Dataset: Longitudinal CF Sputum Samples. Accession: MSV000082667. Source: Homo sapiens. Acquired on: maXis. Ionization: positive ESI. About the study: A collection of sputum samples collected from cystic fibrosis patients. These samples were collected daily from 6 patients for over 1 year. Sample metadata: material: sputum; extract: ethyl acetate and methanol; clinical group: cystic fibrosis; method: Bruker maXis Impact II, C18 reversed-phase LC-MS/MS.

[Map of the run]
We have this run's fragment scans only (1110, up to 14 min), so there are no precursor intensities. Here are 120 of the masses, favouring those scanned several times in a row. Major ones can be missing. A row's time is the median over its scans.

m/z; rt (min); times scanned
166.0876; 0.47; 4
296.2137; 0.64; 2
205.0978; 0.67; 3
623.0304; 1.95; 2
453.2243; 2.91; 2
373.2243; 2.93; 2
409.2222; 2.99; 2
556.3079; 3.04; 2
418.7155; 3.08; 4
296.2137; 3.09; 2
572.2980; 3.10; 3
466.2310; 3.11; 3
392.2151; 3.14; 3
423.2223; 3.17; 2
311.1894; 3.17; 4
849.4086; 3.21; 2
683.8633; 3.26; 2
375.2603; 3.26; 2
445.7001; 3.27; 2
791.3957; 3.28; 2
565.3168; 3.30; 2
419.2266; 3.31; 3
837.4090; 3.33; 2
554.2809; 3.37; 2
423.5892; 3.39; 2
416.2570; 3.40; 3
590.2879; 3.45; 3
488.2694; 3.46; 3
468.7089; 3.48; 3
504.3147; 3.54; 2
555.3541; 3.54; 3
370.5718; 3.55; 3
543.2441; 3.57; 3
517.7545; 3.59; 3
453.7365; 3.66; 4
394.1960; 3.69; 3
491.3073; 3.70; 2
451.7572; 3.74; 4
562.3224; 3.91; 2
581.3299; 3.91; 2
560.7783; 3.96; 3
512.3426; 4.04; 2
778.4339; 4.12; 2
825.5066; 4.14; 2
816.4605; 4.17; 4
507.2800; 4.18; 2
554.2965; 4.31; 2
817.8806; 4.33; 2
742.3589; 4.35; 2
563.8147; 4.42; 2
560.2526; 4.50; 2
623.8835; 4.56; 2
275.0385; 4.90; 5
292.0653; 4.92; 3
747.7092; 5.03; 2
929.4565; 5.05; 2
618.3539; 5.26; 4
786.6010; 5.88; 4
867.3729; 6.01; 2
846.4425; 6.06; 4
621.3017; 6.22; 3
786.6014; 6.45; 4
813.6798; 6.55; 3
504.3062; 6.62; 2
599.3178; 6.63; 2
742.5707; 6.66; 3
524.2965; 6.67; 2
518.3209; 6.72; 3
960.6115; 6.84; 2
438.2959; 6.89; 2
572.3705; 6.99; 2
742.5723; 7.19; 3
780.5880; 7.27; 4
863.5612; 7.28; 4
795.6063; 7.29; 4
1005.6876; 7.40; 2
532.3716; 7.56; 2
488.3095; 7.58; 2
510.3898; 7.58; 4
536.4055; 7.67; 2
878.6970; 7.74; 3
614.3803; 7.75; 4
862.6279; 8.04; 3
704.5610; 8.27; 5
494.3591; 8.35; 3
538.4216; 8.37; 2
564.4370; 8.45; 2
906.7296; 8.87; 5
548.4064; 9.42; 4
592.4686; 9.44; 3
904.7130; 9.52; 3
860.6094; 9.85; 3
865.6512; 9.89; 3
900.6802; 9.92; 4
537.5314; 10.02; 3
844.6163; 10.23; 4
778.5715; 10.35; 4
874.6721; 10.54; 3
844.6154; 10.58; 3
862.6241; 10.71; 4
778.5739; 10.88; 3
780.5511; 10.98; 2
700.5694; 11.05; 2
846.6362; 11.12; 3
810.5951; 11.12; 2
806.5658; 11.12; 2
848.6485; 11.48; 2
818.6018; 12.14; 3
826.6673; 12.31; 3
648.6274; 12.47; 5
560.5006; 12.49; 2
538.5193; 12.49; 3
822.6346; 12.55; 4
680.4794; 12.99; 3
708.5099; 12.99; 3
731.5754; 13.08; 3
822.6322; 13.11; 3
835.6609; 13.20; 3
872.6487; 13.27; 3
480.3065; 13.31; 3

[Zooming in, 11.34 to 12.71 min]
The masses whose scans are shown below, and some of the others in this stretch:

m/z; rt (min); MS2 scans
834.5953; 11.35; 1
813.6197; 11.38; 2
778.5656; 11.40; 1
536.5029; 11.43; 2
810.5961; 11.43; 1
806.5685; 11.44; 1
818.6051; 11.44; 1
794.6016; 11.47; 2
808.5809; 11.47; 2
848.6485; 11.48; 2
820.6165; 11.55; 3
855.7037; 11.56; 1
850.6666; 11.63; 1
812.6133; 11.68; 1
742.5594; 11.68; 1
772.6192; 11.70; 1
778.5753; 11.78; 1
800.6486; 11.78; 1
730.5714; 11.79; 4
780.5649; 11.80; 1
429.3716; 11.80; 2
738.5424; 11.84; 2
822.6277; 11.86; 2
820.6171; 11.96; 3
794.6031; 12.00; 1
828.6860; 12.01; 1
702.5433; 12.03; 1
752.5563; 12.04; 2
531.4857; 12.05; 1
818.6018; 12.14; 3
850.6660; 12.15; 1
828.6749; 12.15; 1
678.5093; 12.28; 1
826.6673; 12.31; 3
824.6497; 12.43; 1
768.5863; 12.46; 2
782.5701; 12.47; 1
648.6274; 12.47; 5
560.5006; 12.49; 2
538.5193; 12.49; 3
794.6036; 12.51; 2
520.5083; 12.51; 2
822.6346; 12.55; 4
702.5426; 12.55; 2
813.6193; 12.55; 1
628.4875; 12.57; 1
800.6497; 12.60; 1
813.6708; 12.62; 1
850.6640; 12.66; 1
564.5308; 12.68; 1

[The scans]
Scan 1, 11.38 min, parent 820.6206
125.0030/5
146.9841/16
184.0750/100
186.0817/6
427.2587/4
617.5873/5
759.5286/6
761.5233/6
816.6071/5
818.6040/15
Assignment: Probably PC O-40:6, C48H86NO7P, as [M+H]+. (p = 0.83).
Assigned peaks: 146.9841 C4H4O4P+; 184.0750 C12H10NO+; 427.2587 C23H40O5P+; 617.5873 C41H77O3+

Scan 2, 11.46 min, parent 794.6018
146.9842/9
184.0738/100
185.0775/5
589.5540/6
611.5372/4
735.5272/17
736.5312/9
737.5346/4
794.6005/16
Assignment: Ion C46H85NO7P+, likely [M+H]+ of C46H84NO7P; structure open. This scan alone may not settle the call. (p = 0.82).
Assigned peaks: 146.9842 C4H4O4P+; 184.0738 C5H15NO4P+; 589.5540 C39H73O3+; 611.5372 C41H71O3+ (C5H14NO4P lost); 735.5272 C43H76O7P+ (C3H9N lost); 736.5312 C42H75NO7P+ (C4H10 lost); 794.6005 C46H85NO7P+ precursor

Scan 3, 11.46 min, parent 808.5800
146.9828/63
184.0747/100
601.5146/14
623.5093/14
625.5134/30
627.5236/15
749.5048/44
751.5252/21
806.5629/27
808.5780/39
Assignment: Best ion formula, uncertain: C46H83NO8P+. This scan alone may not settle the call. (p = 0.78).
Assigned peaks: 146.9828 C4H4O4P+; 184.0747 C12H10NO+; 601.5146 C39H69O4+; 749.5048 C43H74O8P+ (C3H9N lost); 751.5252 C43H76O8P+ (C3H7N lost); 808.5780 C46H83NO8P+ precursor

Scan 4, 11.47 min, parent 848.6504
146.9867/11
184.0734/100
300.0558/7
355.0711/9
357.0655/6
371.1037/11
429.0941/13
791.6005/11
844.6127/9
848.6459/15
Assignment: Ion C50H91NO7P+, likely [M+H]+ of C50H90NO7P; structure open. (p = 0.75).
Assigned peaks: 184.0734 C5H15NO4P+; 848.6459 C50H91NO7P+ precursor

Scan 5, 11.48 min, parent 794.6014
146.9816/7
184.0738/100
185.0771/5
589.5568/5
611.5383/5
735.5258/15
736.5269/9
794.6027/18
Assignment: Ion C46H85NO7P+, likely [M+H]+ of C46H84NO7P; structure open. This scan alone may not settle the call. (p = 0.77).
Assigned peaks: 611.5383 C41H71O3+ (C5H14NO4P lost); 735.5258 C43H76O7P+ (C3H9N lost); 736.5269 C42H75NO7P+ (C4H10 lost); 794.6027 C46H85NO7P+ precursor

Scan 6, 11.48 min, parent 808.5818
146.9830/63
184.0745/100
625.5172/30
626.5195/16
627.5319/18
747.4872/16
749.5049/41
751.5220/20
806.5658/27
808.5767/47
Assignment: Best ion formula, uncertain: C46H83NO8P+. This scan alone may not settle the call. (p = 0.64).
Assigned peaks: 146.9830 C4H4O4P+; 627.5319 C41H71O4+ (C5H12NO4P lost); 749.5049 C43H74O8P+ (C3H9N lost); 751.5220 C43H76O8P+ (C3H7N lost); 808.5767 C46H83NO8P+ precursor

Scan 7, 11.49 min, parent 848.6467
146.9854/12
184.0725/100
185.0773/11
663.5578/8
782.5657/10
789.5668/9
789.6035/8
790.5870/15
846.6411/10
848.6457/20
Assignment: Tentatively the lipid PC O-42:6 (C50H90NO7P, [M+H]+). This scan alone may not settle the call. (p = 0.68).
Assigned peaks: 184.0725 C5H15NO4P+; 790.5870 C47H83O7P+•

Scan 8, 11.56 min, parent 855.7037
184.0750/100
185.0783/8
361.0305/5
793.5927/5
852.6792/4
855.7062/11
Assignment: Tentatively the lipid PC O-42:3 (C50H96NO7P, [M+H]+). What was isolated is the M+1 isotope of that ion. (p = 0.69)

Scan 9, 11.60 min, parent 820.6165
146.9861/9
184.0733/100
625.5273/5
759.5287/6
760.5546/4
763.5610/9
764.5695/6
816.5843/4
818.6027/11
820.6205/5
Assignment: Best ion formula, uncertain: C48H87NO7P+. (p = 0.72). Class: Glycerophospholipids. This scan alone may not settle the call.
Assigned peaks: 184.0733 C5H15NO4P+; 625.5273 C38H74O4P+ (C10H13NO3 lost); 763.5610 C45H80O7P+ (C3H7N lost); 820.6205 C48H87NO7P+ precursor

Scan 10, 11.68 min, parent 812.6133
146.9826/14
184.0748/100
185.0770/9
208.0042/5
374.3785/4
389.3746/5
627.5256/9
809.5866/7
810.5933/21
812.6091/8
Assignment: Ion C46H87NO8P+, likely [M+H]+ of C46H86NO8P; structure open. (p = 0.80). Class: Glycerophospholipids.
Assigned peaks: 146.9826 C4H4O4P+; 184.0748 C12H10NO+; 374.3785 C26H48N+; 389.3746 C27H49O+; 812.6091 C46H87NO8P+ precursor

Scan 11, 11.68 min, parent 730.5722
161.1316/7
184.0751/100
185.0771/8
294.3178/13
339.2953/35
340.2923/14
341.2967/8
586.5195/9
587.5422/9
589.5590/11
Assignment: Composition C41H81NO7P+; not identified further. (p = 0.96). Class: Glycerophospholipids. This scan alone may not settle the call.
Assigned peaks: 161.1316 C12H17+; 184.0751 C12H10NO+; 586.5195 C38H68NO3+; 587.5422 C39H71O3+

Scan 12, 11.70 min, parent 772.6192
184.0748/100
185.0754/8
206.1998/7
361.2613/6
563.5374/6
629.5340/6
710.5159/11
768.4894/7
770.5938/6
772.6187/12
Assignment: Ion C44H87NO7P+, likely [M+H]+ of C44H86NO7P; structure open. (p = 1.00).
Assigned peaks: 184.0748 C12H10NO+; 563.5374 C37H71O3+; 772.6187 C44H87NO7P+ precursor

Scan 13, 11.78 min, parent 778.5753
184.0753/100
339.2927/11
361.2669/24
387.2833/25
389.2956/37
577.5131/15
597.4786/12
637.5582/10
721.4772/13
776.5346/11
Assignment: Best ion formula, uncertain: C45H81NO7P+. (p = 0.58).
Assigned peaks: 184.0753 C12H10NO+; 339.2927 C24H37N+•; 637.5582 C43H73O3+ (C2H8NO4P lost)

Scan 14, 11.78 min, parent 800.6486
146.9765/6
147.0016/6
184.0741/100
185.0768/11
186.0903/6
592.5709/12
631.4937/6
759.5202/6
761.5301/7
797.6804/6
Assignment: Probably PC O-38:2, C46H90NO7P, as [M+H]+. (p = 0.77).
Assigned peaks: 186.0903 C12H12NO+

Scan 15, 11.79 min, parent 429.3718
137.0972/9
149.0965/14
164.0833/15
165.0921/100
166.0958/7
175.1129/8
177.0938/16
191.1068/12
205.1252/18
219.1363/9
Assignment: Composition C29H49O2+; not identified further. This scan alone may not settle the call.

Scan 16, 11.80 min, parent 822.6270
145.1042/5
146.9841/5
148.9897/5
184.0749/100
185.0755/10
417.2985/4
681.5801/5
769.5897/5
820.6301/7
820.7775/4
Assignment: Elutes with scan 14, and the two masses fit one molecule, C46H90NO7P, as [M+H]+ there and [M+Na]+ here. Without that clue: Best ion formula, uncertain: C48H87NO7P+. What was isolated is the M+2 isotope of that ion. (p = 0.54)

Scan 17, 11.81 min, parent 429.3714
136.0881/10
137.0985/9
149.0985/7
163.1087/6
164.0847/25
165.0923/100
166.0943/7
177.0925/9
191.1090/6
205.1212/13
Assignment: Composition C29H49O2+; not identified further.

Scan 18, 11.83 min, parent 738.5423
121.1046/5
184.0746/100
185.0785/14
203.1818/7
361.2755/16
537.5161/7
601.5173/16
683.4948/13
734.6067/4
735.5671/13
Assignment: Probably PC O-34:5, C42H76NO7P, as [M+H]+. (p = 0.75).
Assigned peaks: 601.5173 C39H69O4+ (C3H8NO3P lost); 683.4948 C39H72O7P+ (C3H5N lost)

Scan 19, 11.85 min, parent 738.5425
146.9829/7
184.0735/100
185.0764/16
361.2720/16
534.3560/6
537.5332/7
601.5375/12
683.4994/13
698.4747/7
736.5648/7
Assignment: Ion C42H77NO7P+, likely [M+H]+ of C42H76NO7P; structure open. (p = 0.70). Class: Glycerophospholipids.
Assigned peaks: 146.9829 C4H4O4P+; 184.0735 C5H15NO4P+; 361.2720 C23H37O3+; 534.3560 C27H53NO7P+; 683.4994 C39H72O7P+ (C3H5N lost)

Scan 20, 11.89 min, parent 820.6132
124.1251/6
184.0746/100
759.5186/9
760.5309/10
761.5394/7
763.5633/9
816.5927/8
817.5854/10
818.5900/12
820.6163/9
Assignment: Probably PC O-40:6, C48H86NO7P, as [M+H]+. This scan alone may not settle the call. (p = 0.84).
Assigned peaks: 763.5633 C45H80O7P+ (C3H7N lost); 820.6163 C48H87NO7P+ precursor

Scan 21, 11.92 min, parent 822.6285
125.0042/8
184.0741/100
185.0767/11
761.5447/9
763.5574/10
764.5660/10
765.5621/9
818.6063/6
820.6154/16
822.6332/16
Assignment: Comes out with scan 14, and together they fit one molecule, C46H90NO7P, as [M+H]+ there and [M+Na]+ here. Without that clue: Ion C48H89NO7P+, likely [M+H]+ of C48H88NO7P; structure open. This scan alone may not settle the call. (p = 0.87).
Assigned peaks: 763.5574 C45H80O7P+ (C3H9N lost); 764.5660 C45H81O7P+•; 822.6332 C48H89NO7P+ precursor

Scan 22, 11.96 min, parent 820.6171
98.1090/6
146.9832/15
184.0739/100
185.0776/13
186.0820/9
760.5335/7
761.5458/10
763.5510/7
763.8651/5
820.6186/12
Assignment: Tentatively the lipid PC O-40:6 (C48H86NO7P, [M+H]+). This scan alone may not settle the call. (p = 0.69).
Assigned peaks: 146.9832 C4H4O4P+; 761.5458 C45H78O7P+ (C3H9N lost); 820.6186 C48H87NO7P+ precursor

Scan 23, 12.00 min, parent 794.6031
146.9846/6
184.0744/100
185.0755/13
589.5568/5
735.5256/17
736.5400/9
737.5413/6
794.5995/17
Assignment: Ion C46H85NO7P+, likely [M+H]+ of C46H84NO7P; structure open. This scan alone may not settle the call. (p = 0.90).
Assigned peaks: 146.9846 C4H4O4P+; 735.5256 C43H76O7P+ (C3H9N lost); 737.5413 C43H78O7P+ (C3H7N lost)

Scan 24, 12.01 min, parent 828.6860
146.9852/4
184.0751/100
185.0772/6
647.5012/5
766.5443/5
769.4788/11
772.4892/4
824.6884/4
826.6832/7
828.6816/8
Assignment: Tentatively the lipid PC O-40:2 (C48H94NO7P, [M+H]+). This scan alone may not settle the call. (p = 0.69).
Assigned peaks: 184.0751 C12H10NO+; 647.5012 C36H72O7P+ (C12H23N lost); 828.6816 C48H95NO7P+ precursor

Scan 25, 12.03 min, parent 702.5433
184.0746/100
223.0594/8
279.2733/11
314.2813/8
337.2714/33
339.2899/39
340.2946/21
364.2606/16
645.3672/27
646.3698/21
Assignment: Best ion formula, uncertain: C39H77NO7P+. (p = 0.58). Class: Glycerophospholipids.
Assigned peaks: 337.2714 C21H37O3+; 339.2899 C21H39O3+

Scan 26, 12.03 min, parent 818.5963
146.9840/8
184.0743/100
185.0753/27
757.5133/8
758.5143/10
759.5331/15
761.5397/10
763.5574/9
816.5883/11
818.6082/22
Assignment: Ion C48H85NO7P+, likely [M+H]+ of C48H84NO7P; structure open. (p = 0.75). Class: Glycerophospholipids. This scan alone may not settle the call.
Assigned peaks: 146.9840 C4H4O4P+; 759.5331 C45H76O7P+ (C3H9N lost); 763.5574 C45H80O7P+ (C3H5N lost); 818.6082 C48H85NO7P+ precursor

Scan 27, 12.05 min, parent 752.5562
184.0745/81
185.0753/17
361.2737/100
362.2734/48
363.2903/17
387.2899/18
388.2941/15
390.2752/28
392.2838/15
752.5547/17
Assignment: Composition C43H79NO7P+; not identified further. This scan alone may not settle the call. (p = 0.97).
Assigned peaks: 361.2737 C23H37O3+; 363.2903 C23H39O3+; 387.2899 C25H39O3+; 388.2941 C21H43NO3P+

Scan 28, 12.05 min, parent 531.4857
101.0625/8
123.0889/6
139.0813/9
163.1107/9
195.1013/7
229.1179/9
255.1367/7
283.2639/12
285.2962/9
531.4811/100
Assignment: Best ion formula, uncertain: C32H64N2NaO2+. This ion alone may not settle the call.

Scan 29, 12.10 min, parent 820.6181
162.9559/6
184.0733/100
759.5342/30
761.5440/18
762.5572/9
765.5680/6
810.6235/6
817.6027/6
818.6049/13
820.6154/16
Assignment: Probably PC O-40:6, C48H86NO7P, as [M+H]+. (p = 0.75).
Assigned peaks: 184.0733 C5H15NO4P+; 761.5440 C45H78O7P+ (C3H9N lost); 820.6154 C48H87NO7P+ precursor

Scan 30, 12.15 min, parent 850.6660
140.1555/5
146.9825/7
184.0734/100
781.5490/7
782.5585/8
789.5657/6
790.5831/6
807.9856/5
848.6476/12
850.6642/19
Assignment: Probably PC O-42:5, C50H92NO7P, as [M+H]+. (p = 0.78).
Assigned peaks: 184.0734 C5H15NO4P+; 850.6642 C50H93NO7P+ precursor

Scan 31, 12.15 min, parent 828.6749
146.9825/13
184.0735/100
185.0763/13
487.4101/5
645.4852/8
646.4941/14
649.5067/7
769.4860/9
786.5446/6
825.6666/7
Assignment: Ion C48H95NO7P+, likely [M+H]+ of C48H94NO7P; structure open. This scan alone may not settle the call. (p = 0.70).
Assigned peaks: 184.0735 C5H15NO4P+; 645.4852 C36H70O7P+ (C12H25N lost)

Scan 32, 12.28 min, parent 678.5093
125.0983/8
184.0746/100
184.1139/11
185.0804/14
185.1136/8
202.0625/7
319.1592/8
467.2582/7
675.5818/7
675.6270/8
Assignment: Ion C36H73NO8P+, likely [M+H]+ of C36H72NO8P; structure open. This scan alone may not settle the call. (p = 0.72).
Assigned peaks: 184.0746 C12H10NO+; 202.0625 C8H13NO3P+

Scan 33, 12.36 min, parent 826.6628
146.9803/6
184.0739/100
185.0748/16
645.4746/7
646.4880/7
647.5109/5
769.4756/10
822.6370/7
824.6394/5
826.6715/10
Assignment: Ion C48H93NO7P+, likely [M+H]+ of C48H92NO7P; structure open. This scan alone may not settle the call. (p = 0.80)

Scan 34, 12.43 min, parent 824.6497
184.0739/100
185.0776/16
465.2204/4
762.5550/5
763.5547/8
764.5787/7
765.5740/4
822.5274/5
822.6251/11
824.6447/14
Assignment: Probably PC O-40:4, C48H90NO7P, as [M+H]+. (p = 0.75).
Assigned peaks: 765.5740 C45H82O7P+ (C3H9N lost); 824.6447 C48H91NO7P+ precursor

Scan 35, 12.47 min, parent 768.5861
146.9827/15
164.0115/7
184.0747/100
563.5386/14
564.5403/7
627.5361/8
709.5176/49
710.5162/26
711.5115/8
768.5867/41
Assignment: Best ion formula, uncertain: C44H83NO7P+. This scan alone may not settle the call. (p = 0.73).
Assigned peaks: 146.9827 C4H4O4P+; 184.0747 C12H10NO+; 563.5386 C37H71O3+; 627.5361 C41H71O4+; 709.5176 C41H74O7P+ (C3H9N lost); 768.5867 C44H83NO7P+ precursor

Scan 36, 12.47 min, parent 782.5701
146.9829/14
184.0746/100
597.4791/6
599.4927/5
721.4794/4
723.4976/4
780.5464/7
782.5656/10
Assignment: Best ion formula, uncertain: C44H81NO8P+. (p = 0.70).
Assigned peaks: 146.9829 C4H4O4P+; 723.4976 C41H72O8P+ (C3H9N lost); 782.5656 C44H81NO8P+ precursor

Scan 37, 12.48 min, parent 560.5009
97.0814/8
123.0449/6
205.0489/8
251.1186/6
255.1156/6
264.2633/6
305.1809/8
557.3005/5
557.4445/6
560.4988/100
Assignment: Composition C34H67NNaO3+; not identified further. This ion alone may not settle the call.

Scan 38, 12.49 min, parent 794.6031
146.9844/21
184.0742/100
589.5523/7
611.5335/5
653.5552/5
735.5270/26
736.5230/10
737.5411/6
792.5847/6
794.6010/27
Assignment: Probably PC O-38:5, C46H84NO7P, as [M+H]+. This scan alone may not settle the call. (p = 0.75).
Assigned peaks: 146.9844 C4H4O4P+; 589.5523 C39H73O3+; 735.5270 C43H76O7P+ (C3H9N lost); 736.5230 C42H75NO7P+ (C4H10 lost); 737.5411 C43H78O7P+ (C3H7N lost); 794.6010 C46H85NO7P+ precursor

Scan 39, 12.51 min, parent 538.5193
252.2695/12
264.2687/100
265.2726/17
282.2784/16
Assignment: Cer 18:1;O2/16:0, C34H67NO3, [M+H]+; ceramide by its class-specific fragments.
Assigned peaks: 252.2695 C17H34N+; 264.2687 C18H34N+; 282.2784 C18H36NO+

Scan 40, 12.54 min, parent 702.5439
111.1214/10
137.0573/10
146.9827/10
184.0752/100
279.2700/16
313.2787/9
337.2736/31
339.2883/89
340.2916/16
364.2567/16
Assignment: Composition C39H77NO7P+; not identified further. (p = 0.94). Class: Glycerophospholipids. This scan alone may not settle the call.
Assigned peaks: 146.9827 C4H4O4P+; 184.0752 C12H10NO+; 337.2736 C21H37O3+; 339.2883 C21H39O3+

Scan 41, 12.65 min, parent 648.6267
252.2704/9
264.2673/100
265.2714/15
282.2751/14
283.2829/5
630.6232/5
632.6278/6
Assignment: Ion C42H82NO3+, likely [M+H]+ of C42H81NO3; structure open. (p = 0.98).
Assigned peaks: 264.2673 C18H34N+

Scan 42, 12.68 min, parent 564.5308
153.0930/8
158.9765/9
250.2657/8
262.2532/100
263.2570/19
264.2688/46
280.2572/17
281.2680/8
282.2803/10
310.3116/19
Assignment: [M+H]+ of Cer 36:2;O2, C36H69NO3 (rule-based lipid annotation).
Assigned peaks: 262.2532 C18H32N+; 264.2688 C18H34N+; 282.2803 C18H36NO+; 310.3116 C20H40NO+

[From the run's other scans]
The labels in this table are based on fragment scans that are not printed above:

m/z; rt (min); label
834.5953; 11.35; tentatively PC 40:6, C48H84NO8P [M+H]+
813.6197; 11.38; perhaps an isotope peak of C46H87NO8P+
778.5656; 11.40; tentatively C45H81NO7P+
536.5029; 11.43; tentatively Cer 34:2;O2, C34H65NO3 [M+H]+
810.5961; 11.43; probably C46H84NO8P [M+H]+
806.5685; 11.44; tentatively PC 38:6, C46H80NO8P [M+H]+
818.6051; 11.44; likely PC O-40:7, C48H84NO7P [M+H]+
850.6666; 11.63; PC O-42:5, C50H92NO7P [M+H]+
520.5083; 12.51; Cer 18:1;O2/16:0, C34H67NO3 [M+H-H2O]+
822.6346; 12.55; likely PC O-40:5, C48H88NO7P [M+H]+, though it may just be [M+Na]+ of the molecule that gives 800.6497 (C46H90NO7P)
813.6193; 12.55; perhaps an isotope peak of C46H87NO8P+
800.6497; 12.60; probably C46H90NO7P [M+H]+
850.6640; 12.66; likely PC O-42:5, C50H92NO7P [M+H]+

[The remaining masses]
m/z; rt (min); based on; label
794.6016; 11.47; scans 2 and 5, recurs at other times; probably C46H84NO7P [M+H]+ (perhaps background, or a peak's tail)
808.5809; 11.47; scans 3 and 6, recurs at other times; tentatively C46H83NO8P+ (perhaps background, or a peak's tail)
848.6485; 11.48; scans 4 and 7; tentatively PC O-42:6, C50H90NO7P [M+H]+
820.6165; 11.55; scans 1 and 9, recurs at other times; likely PC O-40:6, C48H86NO7P [M+H]+ (perhaps background, or a peak's tail)
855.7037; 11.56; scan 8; perhaps an isotope peak of C50H97NO7P+
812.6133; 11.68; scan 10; probably C46H86NO8P [M+H]+
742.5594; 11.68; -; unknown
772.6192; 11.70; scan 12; probably C44H86NO7P [M+H]+
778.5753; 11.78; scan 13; tentatively C45H81NO7P+
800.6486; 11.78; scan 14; likely PC O-38:2, C46H90NO7P [M+H]+
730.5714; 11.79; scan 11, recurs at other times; probably C41H81NO7P+ (perhaps background, or a peak's tail)
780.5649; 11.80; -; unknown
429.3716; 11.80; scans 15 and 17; probably C29H49O2+
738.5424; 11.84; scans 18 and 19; likely PC O-34:5, C42H76NO7P [M+H]+
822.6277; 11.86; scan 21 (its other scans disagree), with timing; probably C48H88NO7P [M+H]+, though it may just be [M+Na]+ of the molecule that gives 800.6486 (likely PC O-38:2)
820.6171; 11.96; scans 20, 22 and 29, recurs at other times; likely PC O-40:6, C48H86NO7P [M+H]+ (perhaps background, or a peak's tail)
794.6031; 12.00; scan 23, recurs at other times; probably C46H84NO7P [M+H]+ (perhaps background, or a peak's tail)
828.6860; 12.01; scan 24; tentatively PC O-40:2, C48H94NO7P [M+H]+
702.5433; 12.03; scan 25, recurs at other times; tentatively C39H77NO7P+ (perhaps background, or a peak's tail)
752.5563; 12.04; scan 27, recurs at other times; probably C43H79NO7P+ (perhaps background, or a peak's tail)
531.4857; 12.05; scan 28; tentatively C32H64N2NaO2+
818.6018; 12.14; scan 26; probably C48H84NO7P [M+H]+
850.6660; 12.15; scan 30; likely PC O-42:5, C50H92NO7P [M+H]+
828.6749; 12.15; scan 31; probably C48H94NO7P [M+H]+
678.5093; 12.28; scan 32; probably C36H72NO8P [M+H]+
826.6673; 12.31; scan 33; probably C48H92NO7P [M+H]+
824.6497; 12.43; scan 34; likely PC O-40:4, C48H90NO7P [M+H]+
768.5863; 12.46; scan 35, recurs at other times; tentatively C44H83NO7P+ (perhaps background, or a peak's tail)
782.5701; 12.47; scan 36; tentatively C44H81NO8P+
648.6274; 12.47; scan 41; probably C42H81NO3 [M+H]+
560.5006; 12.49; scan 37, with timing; probably [M+Na]+ of the molecule that gives 538.5193 (Cer 18:1;O2/16:0)
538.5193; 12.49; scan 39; Cer 18:1;O2/16:0, C34H67NO3 [M+H]+
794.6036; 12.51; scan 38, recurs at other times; likely PC O-38:5, C46H84NO7P [M+H]+ (perhaps background, or a peak's tail)
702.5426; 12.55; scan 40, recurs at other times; probably C39H77NO7P+ (perhaps background, or a peak's tail)
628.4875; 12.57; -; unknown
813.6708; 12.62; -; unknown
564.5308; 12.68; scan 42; Cer 36:2;O2, C36H69NO3 [M+H]+

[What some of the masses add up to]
- At 12.49 min, 2 masses probably come from one molecule, Cer 18:1;O2/16:0 (C34H67NO3): 538.5193 [M+H]+ and 560.5006 [M+Na]+.